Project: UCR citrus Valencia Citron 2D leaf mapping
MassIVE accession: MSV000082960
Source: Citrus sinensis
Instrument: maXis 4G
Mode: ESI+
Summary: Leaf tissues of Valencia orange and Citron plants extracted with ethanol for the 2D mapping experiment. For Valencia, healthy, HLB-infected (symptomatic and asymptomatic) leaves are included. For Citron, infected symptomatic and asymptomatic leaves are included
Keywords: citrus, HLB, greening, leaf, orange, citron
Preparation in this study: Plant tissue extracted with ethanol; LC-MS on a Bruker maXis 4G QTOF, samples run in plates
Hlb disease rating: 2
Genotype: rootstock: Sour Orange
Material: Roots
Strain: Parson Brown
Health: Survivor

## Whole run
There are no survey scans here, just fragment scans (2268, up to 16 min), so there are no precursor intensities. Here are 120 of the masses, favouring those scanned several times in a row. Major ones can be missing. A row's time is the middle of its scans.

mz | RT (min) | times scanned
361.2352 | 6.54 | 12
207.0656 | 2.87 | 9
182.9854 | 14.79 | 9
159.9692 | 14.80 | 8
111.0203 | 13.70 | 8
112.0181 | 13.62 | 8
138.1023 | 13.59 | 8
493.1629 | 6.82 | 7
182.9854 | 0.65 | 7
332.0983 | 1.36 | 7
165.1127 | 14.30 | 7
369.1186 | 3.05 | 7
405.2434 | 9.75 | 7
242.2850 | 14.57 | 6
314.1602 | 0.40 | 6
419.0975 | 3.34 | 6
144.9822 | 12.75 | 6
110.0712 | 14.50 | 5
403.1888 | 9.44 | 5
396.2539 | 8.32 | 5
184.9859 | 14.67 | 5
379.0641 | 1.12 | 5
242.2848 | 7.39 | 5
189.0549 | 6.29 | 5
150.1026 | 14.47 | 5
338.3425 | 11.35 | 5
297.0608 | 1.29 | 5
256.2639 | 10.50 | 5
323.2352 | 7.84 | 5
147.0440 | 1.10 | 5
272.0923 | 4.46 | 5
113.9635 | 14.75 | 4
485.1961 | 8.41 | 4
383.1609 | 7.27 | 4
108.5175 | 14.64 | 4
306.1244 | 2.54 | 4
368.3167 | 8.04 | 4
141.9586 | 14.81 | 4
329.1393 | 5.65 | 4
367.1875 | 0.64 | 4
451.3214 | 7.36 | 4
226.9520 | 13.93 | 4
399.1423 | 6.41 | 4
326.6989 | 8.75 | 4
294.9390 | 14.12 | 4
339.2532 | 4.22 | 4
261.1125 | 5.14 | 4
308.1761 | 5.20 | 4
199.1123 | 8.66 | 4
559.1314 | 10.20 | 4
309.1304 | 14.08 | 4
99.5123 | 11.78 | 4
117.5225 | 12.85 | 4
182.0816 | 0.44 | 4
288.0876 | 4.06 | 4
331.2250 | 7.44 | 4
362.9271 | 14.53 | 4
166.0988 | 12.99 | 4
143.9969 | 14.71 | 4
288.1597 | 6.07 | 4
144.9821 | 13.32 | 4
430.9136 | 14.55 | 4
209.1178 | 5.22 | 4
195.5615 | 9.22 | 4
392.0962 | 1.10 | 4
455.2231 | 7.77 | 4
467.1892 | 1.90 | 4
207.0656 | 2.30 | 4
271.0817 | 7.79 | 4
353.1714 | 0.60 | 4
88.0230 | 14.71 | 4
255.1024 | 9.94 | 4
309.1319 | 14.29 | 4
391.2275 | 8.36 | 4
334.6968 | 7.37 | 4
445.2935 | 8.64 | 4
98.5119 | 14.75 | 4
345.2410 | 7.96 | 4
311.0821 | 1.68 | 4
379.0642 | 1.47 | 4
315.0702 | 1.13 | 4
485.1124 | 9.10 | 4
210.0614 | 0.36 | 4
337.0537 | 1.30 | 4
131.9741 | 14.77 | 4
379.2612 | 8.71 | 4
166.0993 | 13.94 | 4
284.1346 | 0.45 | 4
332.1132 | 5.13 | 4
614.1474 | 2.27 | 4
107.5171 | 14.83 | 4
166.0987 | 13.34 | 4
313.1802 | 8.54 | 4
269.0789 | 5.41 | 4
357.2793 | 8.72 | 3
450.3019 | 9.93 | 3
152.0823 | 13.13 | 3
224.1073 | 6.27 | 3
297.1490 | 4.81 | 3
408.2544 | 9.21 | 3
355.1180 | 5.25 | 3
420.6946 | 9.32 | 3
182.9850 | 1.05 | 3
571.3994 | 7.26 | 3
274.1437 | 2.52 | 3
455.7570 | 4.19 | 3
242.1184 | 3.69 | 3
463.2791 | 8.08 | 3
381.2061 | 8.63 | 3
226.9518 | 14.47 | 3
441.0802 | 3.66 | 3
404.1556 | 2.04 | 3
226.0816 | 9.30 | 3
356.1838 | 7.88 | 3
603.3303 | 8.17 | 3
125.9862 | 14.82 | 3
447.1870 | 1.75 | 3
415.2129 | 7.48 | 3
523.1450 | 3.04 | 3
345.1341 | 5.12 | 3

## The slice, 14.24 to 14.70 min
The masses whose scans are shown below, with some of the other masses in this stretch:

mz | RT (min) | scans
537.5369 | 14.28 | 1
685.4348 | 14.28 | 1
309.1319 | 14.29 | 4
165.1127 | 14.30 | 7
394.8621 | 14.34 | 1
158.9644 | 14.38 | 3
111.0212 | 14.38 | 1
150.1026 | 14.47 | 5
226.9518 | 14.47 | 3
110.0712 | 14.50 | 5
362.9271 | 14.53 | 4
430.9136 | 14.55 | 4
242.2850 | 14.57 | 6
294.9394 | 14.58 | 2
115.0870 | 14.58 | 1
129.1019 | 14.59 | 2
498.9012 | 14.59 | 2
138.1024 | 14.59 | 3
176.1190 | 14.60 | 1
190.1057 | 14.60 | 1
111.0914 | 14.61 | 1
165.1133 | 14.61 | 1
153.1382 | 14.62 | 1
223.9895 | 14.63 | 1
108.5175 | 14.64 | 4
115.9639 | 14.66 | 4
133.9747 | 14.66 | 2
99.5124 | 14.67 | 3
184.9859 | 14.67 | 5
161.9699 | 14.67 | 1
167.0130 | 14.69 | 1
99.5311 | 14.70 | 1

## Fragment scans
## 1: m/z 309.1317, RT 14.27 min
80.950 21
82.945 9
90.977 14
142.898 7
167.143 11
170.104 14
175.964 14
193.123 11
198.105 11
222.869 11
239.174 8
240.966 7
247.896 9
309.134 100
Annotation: Low-mass fragments fit 170.104 C6H12N5O+, 167.143 C11H19O+.

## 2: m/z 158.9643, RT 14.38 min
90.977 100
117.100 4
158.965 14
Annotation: Likely salt cluster ion. This scan alone may not settle the call. Estimated probability 0.95.

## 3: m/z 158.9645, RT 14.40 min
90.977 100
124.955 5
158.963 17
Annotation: Likely salt cluster ion. This scan alone may not settle the call. Estimated probability 0.95.

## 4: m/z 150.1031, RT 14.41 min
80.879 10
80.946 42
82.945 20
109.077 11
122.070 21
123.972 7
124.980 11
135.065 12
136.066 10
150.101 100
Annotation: Tentative composition C8H12N3+. This scan alone may not settle the call.

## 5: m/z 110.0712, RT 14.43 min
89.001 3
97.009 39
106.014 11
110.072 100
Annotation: The ion is C5H8N3+. This scan alone may not settle the call.

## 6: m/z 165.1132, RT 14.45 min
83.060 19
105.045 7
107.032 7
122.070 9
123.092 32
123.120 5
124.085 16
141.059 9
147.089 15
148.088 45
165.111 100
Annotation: Candidate ion formulas, none certain: C8H13N4+ 0.63. Assuming C8H13N4+: peaks explained: 148.088 C8H10N3+, 123.092 C7H11N2+, 122.070 C6H8N3+, 105.045 C6H5N2+, 83.060 C4H7N2+.

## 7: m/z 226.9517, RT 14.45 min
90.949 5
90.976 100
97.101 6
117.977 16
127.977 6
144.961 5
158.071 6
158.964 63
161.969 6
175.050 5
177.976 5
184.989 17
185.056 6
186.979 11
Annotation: Likely salt cluster ion. Estimated probability 0.80.

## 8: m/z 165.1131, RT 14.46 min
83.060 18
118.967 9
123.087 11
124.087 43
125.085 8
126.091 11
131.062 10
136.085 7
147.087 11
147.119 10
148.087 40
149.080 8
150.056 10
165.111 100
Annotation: Candidate ion formulas, none certain: C8H13N4+ 0.68. Assuming C8H13N4+: assigned ions: 148.087 C8H10N3+, 124.087 C6H10N3+, 83.060 C4H7N2+. Precursor loses NH3 to 148.087.

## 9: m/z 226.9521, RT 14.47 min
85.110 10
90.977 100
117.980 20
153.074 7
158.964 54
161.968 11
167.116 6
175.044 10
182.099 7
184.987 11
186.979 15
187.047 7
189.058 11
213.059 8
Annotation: Likely salt cluster ion. This scan alone may not settle the call. Estimated probability 0.78.

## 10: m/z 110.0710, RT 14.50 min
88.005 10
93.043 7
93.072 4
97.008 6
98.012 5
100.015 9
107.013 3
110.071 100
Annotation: Tentative composition C5H8N3+.

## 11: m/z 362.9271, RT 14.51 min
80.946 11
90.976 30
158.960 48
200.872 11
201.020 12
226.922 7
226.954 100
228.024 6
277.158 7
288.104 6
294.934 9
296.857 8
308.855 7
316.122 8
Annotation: Likely salt cluster ion. Estimated probability 0.80.

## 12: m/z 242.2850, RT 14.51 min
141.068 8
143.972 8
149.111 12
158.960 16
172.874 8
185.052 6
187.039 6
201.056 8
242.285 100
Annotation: Tentative composition C16H36N+.

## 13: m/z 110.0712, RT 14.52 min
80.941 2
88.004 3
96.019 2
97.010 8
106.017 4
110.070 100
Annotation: Tentative composition C5H8N3+.

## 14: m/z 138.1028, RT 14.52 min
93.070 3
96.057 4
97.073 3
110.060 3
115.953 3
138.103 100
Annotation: The ion is C7H12N3+.

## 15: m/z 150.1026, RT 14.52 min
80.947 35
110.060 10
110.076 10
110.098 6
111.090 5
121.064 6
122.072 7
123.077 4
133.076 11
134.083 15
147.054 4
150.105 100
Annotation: Precursor loses NH3 to 133.076, C2H4 to 122.072. Low-mass fragments fit 133.076 C8H9N2+.

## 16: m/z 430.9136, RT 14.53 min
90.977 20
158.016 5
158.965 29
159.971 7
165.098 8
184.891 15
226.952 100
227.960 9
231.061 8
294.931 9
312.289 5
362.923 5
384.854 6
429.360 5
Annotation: Likely salt cluster ion. Estimated probability 0.80.

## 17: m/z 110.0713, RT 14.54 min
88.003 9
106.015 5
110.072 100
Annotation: Ion C5H8N3+, likely [M+H]+ of C5H7N3; structure open.

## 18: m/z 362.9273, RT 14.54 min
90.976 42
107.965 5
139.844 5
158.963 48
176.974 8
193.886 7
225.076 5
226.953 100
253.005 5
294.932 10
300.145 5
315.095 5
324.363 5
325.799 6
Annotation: Likely salt cluster ion. Estimated probability 0.80.

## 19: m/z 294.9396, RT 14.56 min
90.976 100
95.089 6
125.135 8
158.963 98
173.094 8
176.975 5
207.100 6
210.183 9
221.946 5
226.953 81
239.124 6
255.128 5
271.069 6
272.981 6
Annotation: Likely salt cluster ion. Estimated probability 0.80.

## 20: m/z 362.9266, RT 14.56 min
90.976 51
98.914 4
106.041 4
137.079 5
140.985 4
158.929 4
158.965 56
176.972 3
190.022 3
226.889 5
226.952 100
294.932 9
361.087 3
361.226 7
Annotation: Likely salt cluster ion. Estimated probability 0.80.

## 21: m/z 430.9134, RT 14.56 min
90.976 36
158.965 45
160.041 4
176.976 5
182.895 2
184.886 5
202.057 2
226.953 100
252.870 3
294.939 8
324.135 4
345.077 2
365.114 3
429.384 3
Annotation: Likely salt cluster ion. Estimated probability 0.80.

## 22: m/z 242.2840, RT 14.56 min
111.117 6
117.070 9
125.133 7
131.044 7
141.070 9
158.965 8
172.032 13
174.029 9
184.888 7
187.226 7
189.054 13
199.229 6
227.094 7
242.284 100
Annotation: Tentative composition C16H36N+. This scan alone may not settle the call.

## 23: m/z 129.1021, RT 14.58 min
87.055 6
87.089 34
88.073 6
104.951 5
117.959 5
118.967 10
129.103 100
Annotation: The ion is C6H13N2O+. This scan alone may not settle the call.

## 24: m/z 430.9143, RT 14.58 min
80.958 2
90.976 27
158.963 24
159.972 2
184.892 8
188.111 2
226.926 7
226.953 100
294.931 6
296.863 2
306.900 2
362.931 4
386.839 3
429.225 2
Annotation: Likely salt cluster ion. Estimated probability 0.80.

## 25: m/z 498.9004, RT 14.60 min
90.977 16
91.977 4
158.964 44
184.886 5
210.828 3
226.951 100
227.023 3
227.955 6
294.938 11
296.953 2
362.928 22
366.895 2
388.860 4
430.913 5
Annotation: Likely salt cluster ion. Estimated probability 0.80.

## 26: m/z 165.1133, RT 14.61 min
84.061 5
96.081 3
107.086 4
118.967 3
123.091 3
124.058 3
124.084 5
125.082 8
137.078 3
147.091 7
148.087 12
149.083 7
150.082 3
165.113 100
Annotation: The ion is C8H13N4+. This scan alone may not settle the call.

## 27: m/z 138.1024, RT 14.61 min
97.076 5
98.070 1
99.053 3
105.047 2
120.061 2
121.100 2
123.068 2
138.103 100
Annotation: The ion is C7H12N3+. This scan alone may not settle the call.

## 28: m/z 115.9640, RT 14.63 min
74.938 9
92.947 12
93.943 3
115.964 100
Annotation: Likely inorganic or metal-containing ion. Estimated probability 0.80.

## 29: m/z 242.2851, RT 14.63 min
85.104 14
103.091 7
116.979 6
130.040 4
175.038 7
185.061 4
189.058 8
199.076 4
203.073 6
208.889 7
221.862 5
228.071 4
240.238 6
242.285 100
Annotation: Tentative composition C16H36N+.

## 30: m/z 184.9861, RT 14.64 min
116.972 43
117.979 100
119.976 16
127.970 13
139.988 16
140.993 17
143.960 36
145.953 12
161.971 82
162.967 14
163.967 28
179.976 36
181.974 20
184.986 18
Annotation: Likely inorganic or metal-containing ion. Estimated probability 0.80.

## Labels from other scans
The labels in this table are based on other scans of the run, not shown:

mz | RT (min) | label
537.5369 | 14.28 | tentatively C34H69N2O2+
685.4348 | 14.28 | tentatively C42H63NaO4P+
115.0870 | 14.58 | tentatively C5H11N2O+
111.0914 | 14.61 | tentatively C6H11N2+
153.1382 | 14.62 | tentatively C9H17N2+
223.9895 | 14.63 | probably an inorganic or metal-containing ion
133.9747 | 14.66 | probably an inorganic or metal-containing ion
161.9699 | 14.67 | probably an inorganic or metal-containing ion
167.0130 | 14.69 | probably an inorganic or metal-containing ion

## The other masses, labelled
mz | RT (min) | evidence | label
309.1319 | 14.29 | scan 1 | no label
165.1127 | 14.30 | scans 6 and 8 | no label
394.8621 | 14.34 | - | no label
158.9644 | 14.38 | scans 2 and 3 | probably a salt cluster ion
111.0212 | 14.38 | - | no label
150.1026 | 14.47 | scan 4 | tentatively C8H12N3+
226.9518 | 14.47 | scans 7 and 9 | probably a salt cluster ion
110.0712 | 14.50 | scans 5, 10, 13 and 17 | probably C5H7N3 [M+H]+
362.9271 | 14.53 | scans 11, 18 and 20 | probably a salt cluster ion
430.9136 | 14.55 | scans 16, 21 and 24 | probably a salt cluster ion
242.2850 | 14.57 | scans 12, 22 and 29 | tentatively C16H36N+
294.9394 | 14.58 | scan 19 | probably a salt cluster ion
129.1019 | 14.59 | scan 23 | probably C6H13N2O+
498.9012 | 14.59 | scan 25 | probably a salt cluster ion
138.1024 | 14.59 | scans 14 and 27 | probably C7H12N3+
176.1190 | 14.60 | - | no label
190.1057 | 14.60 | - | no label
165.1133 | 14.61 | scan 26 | probably C8H13N4+
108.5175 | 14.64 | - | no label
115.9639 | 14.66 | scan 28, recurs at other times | probably an inorganic or metal-containing ion (perhaps background, or a peak's tail)
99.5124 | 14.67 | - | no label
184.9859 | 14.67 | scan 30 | probably an inorganic or metal-containing ion
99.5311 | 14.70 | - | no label